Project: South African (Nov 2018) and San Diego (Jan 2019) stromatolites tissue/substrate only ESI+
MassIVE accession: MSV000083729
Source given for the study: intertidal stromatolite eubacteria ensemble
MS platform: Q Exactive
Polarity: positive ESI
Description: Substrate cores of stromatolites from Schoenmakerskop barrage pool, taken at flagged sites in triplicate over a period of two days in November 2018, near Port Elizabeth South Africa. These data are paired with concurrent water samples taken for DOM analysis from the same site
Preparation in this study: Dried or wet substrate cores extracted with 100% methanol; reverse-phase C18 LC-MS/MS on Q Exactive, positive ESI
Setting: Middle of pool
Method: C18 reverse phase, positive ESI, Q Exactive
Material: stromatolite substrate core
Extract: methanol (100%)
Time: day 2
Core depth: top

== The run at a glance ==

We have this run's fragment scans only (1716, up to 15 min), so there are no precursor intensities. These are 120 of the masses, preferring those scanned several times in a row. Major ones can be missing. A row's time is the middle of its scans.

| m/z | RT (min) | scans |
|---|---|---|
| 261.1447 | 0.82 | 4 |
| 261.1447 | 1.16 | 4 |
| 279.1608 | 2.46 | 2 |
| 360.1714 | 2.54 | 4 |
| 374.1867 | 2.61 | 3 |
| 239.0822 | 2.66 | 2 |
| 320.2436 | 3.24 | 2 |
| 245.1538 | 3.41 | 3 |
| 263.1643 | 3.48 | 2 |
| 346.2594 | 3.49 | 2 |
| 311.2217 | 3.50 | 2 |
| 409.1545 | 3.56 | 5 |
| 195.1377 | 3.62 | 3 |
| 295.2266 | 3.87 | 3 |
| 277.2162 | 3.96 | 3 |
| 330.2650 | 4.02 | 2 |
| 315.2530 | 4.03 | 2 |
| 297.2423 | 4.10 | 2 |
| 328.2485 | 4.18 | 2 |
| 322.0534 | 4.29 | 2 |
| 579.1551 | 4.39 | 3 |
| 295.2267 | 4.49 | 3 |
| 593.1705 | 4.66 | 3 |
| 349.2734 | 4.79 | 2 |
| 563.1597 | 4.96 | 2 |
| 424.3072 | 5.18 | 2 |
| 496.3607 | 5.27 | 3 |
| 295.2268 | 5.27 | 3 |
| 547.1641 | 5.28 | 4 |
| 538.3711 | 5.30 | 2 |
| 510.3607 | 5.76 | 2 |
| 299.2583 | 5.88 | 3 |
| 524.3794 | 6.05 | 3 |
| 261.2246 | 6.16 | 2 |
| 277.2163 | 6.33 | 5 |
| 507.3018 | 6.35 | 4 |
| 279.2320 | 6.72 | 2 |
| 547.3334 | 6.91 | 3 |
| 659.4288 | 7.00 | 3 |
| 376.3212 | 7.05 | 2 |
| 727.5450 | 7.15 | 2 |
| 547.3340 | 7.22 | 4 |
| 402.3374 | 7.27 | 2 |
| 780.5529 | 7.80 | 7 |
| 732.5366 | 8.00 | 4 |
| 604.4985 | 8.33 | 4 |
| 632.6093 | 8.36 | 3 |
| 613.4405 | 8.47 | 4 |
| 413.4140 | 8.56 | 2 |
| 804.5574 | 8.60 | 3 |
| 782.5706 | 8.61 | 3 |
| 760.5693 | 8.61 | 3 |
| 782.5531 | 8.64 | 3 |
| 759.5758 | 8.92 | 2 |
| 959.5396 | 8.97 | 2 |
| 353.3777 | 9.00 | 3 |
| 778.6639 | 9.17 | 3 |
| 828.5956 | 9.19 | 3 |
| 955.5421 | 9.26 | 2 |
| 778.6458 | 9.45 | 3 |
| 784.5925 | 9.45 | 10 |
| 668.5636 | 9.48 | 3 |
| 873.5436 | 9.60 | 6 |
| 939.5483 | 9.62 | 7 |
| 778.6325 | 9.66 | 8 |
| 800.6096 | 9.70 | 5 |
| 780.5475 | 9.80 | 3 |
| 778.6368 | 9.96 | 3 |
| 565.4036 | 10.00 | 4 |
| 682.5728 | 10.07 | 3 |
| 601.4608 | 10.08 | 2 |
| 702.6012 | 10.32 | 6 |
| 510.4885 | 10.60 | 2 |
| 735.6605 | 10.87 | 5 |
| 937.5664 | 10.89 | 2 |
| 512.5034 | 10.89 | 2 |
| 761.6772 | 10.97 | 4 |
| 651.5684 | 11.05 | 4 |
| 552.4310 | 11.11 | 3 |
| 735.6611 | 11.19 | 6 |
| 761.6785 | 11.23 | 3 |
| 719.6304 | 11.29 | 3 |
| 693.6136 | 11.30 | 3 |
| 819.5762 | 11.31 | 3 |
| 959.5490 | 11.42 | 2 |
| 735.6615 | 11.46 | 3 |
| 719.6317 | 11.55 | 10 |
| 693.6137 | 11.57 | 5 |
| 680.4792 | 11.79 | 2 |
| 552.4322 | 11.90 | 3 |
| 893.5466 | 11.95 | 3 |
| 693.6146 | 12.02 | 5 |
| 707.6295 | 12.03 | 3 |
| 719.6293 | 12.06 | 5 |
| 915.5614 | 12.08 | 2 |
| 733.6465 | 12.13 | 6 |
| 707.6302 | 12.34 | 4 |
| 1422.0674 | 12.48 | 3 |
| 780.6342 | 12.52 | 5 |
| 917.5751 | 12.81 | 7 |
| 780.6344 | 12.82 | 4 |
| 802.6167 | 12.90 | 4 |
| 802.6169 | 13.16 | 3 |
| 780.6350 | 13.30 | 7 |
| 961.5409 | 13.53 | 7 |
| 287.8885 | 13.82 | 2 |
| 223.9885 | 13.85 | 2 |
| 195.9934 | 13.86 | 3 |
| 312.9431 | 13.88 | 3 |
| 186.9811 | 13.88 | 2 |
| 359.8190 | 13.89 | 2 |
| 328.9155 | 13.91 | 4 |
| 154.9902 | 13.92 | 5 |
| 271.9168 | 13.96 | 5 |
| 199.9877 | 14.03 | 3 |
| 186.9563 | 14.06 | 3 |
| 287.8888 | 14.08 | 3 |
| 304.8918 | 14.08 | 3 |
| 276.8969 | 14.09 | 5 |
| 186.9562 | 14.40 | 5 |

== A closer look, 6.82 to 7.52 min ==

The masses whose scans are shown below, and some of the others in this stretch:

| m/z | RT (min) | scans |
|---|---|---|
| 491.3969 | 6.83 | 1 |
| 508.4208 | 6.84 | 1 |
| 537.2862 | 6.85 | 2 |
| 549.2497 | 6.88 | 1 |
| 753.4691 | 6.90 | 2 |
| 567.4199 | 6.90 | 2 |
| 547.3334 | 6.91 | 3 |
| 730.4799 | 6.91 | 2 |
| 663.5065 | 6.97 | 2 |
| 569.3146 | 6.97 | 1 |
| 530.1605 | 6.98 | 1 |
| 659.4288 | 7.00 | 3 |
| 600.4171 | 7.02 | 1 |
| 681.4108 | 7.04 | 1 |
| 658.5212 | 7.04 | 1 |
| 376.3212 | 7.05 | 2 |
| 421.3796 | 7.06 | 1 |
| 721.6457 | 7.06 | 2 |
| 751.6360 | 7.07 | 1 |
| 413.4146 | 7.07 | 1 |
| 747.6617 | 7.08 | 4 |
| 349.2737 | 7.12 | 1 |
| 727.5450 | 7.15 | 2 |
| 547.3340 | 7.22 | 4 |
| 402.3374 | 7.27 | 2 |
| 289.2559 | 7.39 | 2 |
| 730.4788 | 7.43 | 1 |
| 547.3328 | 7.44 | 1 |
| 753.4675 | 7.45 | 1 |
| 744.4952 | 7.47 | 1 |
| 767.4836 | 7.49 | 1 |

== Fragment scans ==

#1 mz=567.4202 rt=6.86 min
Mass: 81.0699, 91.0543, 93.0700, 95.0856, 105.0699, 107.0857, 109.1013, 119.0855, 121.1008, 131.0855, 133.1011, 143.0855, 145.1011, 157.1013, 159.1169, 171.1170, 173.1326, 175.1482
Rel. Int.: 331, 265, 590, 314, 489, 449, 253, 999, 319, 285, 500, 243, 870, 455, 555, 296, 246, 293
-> Likely formula C40H54O2 ([M+H]+, ion C40H55O2+). Class: Prenol lipids.
Peak assignments:
  175.1482: C13H19+
  173.1326: C13H17+
  171.1170: C13H15+
  159.1169: C12H15+
  157.1013: C12H13+
  145.1011: C11H13+
  143.0855: C11H11+
  133.1011: C10H13+
  131.0855: C10H11+
  121.1008: C9H13+
  119.0855: C9H11+
  109.1013: C8H13+
  107.0857: C8H11+
  105.0699: C8H9+
  95.0856: C7H11+
  93.0700: C7H9+
  91.0543: C7H7+
  81.0699: C6H9+
Ranked candidates for C40H54O2 [M+H]+:
  11% Diatoxanthin, CC(C#CC1=C(C)CC(O)CC1(C)C)=CC=CC(C)=CC=CC=C(C)C=CC=C(C)C=CC1=C(C)CC(O)CC1(C)C
  89% something else

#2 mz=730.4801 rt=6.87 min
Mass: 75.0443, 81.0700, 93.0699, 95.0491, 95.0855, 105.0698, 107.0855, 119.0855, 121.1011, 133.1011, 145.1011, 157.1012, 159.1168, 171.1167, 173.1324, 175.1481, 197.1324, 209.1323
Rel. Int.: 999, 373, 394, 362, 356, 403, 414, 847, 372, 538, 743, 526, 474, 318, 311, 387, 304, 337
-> Low-mass fragments fit 173.1324 C13H17+, 171.1167 C13H15+, 159.1168 C12H15+, 157.1012 C12H13+, 145.1011 C11H13+, 133.1011 C10H13+, 121.1011 C9H13+, 119.0855 C9H11+, 107.0855 C8H11+, 105.0698 C8H9+, 95.0855 C7H11+, 95.0491 C6H7O+, 93.0699 C7H9+, 81.0700 C6H9+, 75.0443 C3H7O2+. Tentative formulas, best first: C42H69NO7P+ 0.46.

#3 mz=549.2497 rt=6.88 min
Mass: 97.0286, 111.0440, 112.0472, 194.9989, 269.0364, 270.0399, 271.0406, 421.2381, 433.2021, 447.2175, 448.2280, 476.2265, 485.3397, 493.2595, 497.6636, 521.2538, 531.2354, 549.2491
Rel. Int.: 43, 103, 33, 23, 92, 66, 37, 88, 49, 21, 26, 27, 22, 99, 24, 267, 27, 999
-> Precursor loses CO to 521.2538. Low-mass fragments fit 111.0440 C6H7O2+, 97.0286 C5H5O2+.

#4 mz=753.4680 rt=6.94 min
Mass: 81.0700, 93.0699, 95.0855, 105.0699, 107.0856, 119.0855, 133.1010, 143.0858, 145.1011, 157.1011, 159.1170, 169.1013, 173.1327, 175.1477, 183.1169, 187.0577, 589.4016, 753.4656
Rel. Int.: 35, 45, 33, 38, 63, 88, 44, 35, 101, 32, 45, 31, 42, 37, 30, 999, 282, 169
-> Likely formula C46H66O7 ([M+Na]+, ion C46H66NaO7+). Class: Prenol lipids.
Peak assignments:
  753.4656: C46H66NaO7+ (precursor)
  589.4016: C40H54NaO2+
  187.0577: C6H12NaO5+
  173.1327: C13H17+
  159.1170: C12H15+
  145.1011: C11H13+
  133.1010: C10H13+
  119.0855: C9H11+
  107.0856: C8H11+
  93.0699: C7H9+
Ranked candidates for C46H66O7 [M+Na]+:
  16% Myxoxanthophyll, CC(C=CC=C(C)C=CC=C(C)C=CC(OC1OC(C)C(O)C(O)C1O)C(C)(C)O)=CC=CC=C(C)C=CC=C(C)C=CC1=C(C)CC(O)CC1(C)C
  84% something else

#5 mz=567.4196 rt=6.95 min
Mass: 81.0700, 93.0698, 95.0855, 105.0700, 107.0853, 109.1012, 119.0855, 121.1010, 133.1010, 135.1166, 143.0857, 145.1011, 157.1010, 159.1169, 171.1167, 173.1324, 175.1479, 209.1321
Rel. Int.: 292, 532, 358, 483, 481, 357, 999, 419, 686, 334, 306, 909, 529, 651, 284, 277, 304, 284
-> Likely formula C40H54O2 ([M+H]+, ion C40H55O2+). Class: Prenol lipids.
Peak assignments:
  209.1321: C16H17+
  175.1479: C13H19+
  173.1324: C13H17+
  171.1167: C13H15+
  159.1169: C12H15+
  157.1010: C12H13+
  145.1011: C11H13+
  143.0857: C11H11+
  135.1166: C10H15+
  133.1010: C10H13+
  121.1010: C9H13+
  119.0855: C9H11+
  109.1012: C8H13+
  107.0853: C8H11+
  105.0700: C8H9+
  95.0855: C7H11+
  93.0698: C7H9+
  81.0700: C6H9+
Ranked candidates for C40H54O2 [M+H]+:
  11% Diatoxanthin, CC(C#CC1=C(C)CC(O)CC1(C)C)=CC=CC(C)=CC=CC=C(C)C=CC=C(C)C=CC1=C(C)CC(O)CC1(C)C
  89% something else

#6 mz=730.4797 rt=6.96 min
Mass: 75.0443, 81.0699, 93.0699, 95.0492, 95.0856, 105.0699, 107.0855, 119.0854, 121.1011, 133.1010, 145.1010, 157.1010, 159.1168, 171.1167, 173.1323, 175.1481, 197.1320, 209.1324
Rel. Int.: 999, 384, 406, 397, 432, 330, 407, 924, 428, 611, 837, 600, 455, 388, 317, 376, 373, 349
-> Low-mass fragments fit 173.1323 C13H17+, 171.1167 C13H15+, 159.1168 C12H15+, 157.1010 C12H13+, 145.1010 C11H13+, 133.1010 C10H13+, 121.1011 C9H13+, 119.0854 C9H11+, 107.0855 C8H11+, 105.0699 C8H9+, 95.0856 C7H11+, 95.0492 C6H7O+, 93.0699 C7H9+, 81.0699 C6H9+, 75.0443 C3H7O2+. Tentative formulas, best first: C42H69NO7P+ 0.39.

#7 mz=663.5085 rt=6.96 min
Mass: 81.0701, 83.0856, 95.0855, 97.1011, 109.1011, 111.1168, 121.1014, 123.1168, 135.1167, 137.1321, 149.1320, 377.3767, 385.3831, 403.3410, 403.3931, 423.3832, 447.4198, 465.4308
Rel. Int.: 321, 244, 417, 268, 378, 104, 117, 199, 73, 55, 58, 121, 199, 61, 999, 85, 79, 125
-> Low-mass fragments fit 149.1320 C11H17+, 137.1321 C10H17+, 135.1167 C10H15+, 123.1168 C9H15+, 121.1014 C9H13+, 111.1168 C8H15+, 109.1011 C8H13+, 97.1011 C7H13+, 95.0855 C7H11+, 83.0856 C6H11+, 81.0701 C6H9+. Tentative formulas, best first: C42H67N2O4+ 0.23; C35H72N2O7P+ 0.11.

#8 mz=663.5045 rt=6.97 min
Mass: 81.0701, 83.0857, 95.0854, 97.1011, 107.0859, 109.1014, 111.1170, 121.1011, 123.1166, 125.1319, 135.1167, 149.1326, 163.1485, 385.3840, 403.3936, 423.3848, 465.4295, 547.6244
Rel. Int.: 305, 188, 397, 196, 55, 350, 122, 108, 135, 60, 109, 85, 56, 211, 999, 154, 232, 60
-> Likely formula C36H70O10 ([M+H]+, ion C36H71O10+).
Peak assignments:
  465.4295: C30H57O3+
  423.3848: C27H51O3+
  163.1485: C12H19+
  149.1326: C11H17+
  135.1167: C10H15+
  125.1319: C9H17+
  123.1166: C9H15+
  121.1011: C9H13+
  111.1170: C8H15+
  109.1014: C8H13+
  107.0859: C8H11+
  97.1011: C7H13+
  95.0854: C7H11+
  83.0857: C6H11+
  81.0701: C6H9+

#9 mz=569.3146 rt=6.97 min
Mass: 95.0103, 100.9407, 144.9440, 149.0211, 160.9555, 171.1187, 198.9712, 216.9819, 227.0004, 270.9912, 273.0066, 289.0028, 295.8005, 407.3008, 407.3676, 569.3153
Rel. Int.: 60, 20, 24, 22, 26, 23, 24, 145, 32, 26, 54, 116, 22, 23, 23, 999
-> Tentative formulas, best first: C24H50NaO13+ 0.58. Top candidate: [M+Na]+ of C24H50O13.

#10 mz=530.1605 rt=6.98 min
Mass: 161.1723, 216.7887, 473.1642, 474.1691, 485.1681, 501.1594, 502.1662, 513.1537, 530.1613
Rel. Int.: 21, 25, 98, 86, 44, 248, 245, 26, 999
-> Precursor loses CO to 502.1662. Tentative formulas, best first: C30H25FNO7+ 0.22.

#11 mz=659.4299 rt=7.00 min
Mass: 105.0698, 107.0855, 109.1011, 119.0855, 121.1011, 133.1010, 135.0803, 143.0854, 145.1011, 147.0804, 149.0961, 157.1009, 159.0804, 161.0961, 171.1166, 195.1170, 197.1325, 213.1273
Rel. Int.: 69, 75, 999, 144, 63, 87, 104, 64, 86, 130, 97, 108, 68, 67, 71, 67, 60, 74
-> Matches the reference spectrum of Fucoxanthin. Formula C42H58O6, ion [M+H]+, structure CC(=O)OC1CC(C)(C)C(=C=CC(C)=CC=CC(C)=CC=CC=C(C)C=CC=C(C)C(=O)CC23OC2(C)CC(O)CC3(C)C)C(C)(O)C1. (Lipids and lipid-like molecules > Prenol lipids).
Peak assignments:
  213.1273: C15H17O+
  197.1325: C15H17+
  195.1170: C15H15+
  171.1166: C13H15+
  161.0961: C11H13O+
  159.0804: C11H11O+
  157.1009: C12H13+
  149.0961: C10H13O+
  147.0804: C10H11O+
  145.1011: C11H13+
  143.0854: C11H11+
  135.0803: C9H11O+
  133.1010: C10H13+
  121.1011: C9H13+
  119.0855: C9H11+
  109.1011: C8H13+
  107.0855: C8H11+
  105.0698: C8H9+

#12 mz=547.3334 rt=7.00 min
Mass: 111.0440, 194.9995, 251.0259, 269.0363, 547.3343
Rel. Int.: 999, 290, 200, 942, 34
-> Low-mass fragments fit 111.0440 C6H7O2+. Tentative formulas, best first: C35H48O3P+ 0.83. Top candidate: [M+H]+ of C35H47O3P.

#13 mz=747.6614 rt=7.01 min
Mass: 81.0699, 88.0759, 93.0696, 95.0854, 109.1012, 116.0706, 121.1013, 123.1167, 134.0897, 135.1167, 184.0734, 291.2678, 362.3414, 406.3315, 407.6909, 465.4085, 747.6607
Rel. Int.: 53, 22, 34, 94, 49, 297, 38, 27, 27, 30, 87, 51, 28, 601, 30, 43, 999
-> Low-mass fragments fit 121.1013 C9H13+, 116.0706 C5H10NO2+, 109.1012 C8H13+, 95.0854 C7H11+, 93.0696 C7H9+, 81.0699 C6H9+. Tentative formulas, best first: C46H87N2O5+ 0.48.

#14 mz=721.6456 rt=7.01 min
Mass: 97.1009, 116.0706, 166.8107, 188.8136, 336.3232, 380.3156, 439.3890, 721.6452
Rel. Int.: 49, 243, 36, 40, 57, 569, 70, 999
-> Tentative formulas, best first: C44H85N2O5+ 0.60. Assuming C44H85N2O5+: assigned product ions: 439.3890 C26H51N2O3+, 380.3156 C23H42NO3+, 116.0706 C5H10NO2+, 97.1009 C7H13+.

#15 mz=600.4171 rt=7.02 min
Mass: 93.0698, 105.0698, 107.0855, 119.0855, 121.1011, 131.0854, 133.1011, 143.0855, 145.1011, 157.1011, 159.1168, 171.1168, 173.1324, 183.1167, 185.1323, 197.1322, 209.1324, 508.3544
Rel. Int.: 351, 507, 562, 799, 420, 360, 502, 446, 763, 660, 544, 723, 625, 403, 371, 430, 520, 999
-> Low-mass fragments fit 173.1324 C13H17+, 171.1168 C13H15+, 159.1168 C12H15+, 157.1011 C12H13+, 145.1011 C11H13+, 143.0855 C11H11+, 133.1011 C10H13+, 131.0854 C10H11+, 121.1011 C9H13+, 119.0855 C9H11+, 107.0855 C8H11+, 105.0698 C8H9+, 93.0698 C7H9+. Tentative formulas, best first: C36H59NO4P+ 0.26.

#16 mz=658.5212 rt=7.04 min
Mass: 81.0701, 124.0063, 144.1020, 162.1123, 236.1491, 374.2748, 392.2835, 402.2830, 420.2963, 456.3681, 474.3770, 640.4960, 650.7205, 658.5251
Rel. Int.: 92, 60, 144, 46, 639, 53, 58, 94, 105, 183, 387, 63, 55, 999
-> Ion formula probably C37H72NO8+.
Peak assignments:
  658.5251: C37H72NO8+ (precursor)
  474.3770: C26H52NO6+
  456.3681: C26H50NO5+
  420.2963: C21H42NO7+
  236.1491: C10H22NO5+
  162.1123: C7H16NO3+
  144.1020: C7H14NO2+
  81.0701: C6H9+

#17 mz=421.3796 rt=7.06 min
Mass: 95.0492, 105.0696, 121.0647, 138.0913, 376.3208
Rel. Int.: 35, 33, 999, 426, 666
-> Likely formula C26H45NO2 ([M+NH4]+, ion C26H49N2O2+).
Peak assignments:
  376.3208: C24H42NO2+
  138.0913: C8H12NO+
  121.0647: C8H9O+
Ranked candidates for C26H45NO2 [M+NH4]+:
  18% C18 0 N-Acyl Tyramine, CCCCCCCCCCCCCCCCCC(=O)NCCc1ccc(O)cc1 (in silico)
  82% something else

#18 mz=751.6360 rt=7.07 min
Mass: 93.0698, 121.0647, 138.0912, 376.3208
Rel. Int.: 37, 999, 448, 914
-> The ion at 376.3208 would be the monomer if this is a proton-bound dimer. Low-mass fragments fit 138.0912 C8H12NO+, 121.0647 C8H9O+.

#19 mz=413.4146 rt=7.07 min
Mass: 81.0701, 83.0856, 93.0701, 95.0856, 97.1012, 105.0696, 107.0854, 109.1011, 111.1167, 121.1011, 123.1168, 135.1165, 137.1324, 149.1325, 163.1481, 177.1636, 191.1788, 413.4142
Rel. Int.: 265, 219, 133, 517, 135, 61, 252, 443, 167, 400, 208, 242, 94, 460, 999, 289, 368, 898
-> The ion is C30H53+.
Peak assignments:
  413.4142: C30H53+ (precursor)
  191.1788: C14H23+
  177.1636: C13H21+
  163.1481: C12H19+
  149.1325: C11H17+
  137.1324: C10H17+
  135.1165: C10H15+
  123.1168: C9H15+
  121.1011: C9H13+
  111.1167: C8H15+
  109.1011: C8H13+
  107.0854: C8H11+
  105.0696: C8H9+
  97.1012: C7H13+
  95.0856: C7H11+
  93.0701: C7H9+
  83.0856: C6H11+
  81.0701: C6H9+

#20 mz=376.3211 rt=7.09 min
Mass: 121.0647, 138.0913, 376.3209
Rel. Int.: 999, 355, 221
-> The ion is C24H42NO2+. Class: Phenols.
Peak assignments:
  376.3209: C24H42NO2+ (precursor)
  138.0913: C8H12NO+
  121.0647: C8H9O+

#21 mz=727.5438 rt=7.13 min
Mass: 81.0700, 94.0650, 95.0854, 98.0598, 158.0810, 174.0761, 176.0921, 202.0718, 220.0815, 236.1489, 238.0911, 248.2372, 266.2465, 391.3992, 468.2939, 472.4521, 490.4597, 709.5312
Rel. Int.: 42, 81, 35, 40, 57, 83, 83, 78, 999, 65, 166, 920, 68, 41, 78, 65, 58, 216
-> Ion C38H76N2NaO9+; neutral C38H76N2O9, RDBE 2; structure open.
Peak assignments:
  709.5312: C38H74N2NaO8+
  468.2939: C23H43NNaO7+
  266.2465: C15H33NNaO+
  248.2372: C17H30N+
  238.0911: C8H16NO7+
  236.1489: C10H22NO5+
  220.0815: C8H14NO6+
  202.0718: C8H12NO5+
  176.0921: C7H14NO4+
  174.0761: C7H12NO4+
  158.0810: C7H12NO3+
  94.0650: C6H8N+
  81.0700: C6H9+

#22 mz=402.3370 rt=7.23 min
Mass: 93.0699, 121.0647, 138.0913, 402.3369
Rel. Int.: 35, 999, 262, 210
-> Likely formula C26H43NO2 ([M+H]+, ion C26H44NO2+). Class: Phenols.
Peak assignments:
  402.3369: C26H44NO2+ (precursor)
  138.0913: C8H12NO+
  121.0647: C8H9O+

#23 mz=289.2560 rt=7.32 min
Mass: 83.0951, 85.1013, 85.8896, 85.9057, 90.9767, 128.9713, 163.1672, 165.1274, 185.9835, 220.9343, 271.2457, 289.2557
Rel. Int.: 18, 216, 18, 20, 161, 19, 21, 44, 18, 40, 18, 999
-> Low-mass fragments fit 85.1013 C6H13+.

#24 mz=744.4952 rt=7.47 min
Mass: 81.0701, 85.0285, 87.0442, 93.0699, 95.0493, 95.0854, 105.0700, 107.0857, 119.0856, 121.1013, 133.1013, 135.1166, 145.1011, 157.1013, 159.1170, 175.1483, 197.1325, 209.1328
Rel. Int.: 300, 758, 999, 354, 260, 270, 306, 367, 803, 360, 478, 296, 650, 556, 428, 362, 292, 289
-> Low-mass fragments fit 159.1170 C12H15+, 157.1013 C12H13+, 145.1011 C11H13+, 135.1166 C10H15+, 133.1013 C10H13+, 121.1013 C9H13+, 119.0856 C9H11+, 107.0857 C8H11+, 105.0700 C8H9+, 95.0854 C7H11+, 95.0493 C6H7O+, 93.0699 C7H9+, 87.0442 C4H7O2+, 85.0285 C4H5O2+, 81.0701 C6H9+. Tentative formulas, best first: C43H71NO7P+ 0.41.

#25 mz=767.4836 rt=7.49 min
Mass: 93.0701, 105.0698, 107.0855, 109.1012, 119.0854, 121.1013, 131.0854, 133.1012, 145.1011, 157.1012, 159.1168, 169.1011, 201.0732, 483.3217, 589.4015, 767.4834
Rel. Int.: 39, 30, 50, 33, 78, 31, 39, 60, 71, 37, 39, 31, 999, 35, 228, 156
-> Likely formula C47H68O7 ([M+Na]+, ion C47H68NaO7+). Class: Prenol lipids.
Peak assignments:
  767.4834: C47H68NaO7+ (precursor)
  589.4015: C40H54NaO2+
  201.0732: C7H14NaO5+
  145.1011: C11H13+
  133.1012: C10H13+
  119.0854: C9H11+
  107.0855: C8H11+

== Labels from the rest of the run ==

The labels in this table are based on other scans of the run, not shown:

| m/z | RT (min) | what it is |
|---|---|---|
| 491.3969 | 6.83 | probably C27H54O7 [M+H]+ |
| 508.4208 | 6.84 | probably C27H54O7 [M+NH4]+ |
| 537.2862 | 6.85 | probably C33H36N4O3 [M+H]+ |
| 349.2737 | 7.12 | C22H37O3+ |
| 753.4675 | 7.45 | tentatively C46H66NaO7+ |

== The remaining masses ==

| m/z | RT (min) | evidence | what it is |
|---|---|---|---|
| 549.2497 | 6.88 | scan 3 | not assigned |
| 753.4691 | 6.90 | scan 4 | probably C46H66O7 [M+Na]+ |
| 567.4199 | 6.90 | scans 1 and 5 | probably C40H54O2 [M+H]+ |
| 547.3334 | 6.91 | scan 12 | not assigned |
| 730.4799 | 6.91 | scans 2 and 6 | not assigned |
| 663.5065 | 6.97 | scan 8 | probably C36H70O10 [M+H]+ |
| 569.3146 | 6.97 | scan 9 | not assigned |
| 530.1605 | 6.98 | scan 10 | not assigned |
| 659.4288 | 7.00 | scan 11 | putatively Fucoxanthin, C42H58O6 [M+H]+ |
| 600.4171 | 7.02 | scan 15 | not assigned |
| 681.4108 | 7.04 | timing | probably [M+Na]+ of the molecule that gives 659.4288 (putatively Fucoxanthin) |
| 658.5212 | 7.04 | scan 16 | tentatively C37H72NO8+ |
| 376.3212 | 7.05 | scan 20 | C24H42NO2+ |
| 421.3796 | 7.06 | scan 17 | probably C26H45NO2 [M+NH4]+ |
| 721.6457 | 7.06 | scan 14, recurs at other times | not assigned (perhaps background, or a peak's tail) |
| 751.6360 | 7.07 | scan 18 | not assigned |
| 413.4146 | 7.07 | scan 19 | C30H53+ |
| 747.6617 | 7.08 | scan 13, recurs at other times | not assigned (perhaps background, or a peak's tail) |
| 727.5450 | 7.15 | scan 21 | C38H76N2NaO9+ |
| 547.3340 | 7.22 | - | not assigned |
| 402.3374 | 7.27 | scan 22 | probably C26H43NO2 [M+H]+ |
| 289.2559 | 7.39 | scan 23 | not assigned |
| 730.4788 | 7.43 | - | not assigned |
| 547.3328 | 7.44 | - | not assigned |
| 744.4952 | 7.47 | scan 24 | not assigned |
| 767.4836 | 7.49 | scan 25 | probably C47H68O7 [M+Na]+ |

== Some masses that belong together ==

- At 7.00 min, 2 masses probably come from one molecule, putatively Fucoxanthin (C42H58O6): 659.4288 [M+H]+ and 681.4108 [M+Na]+.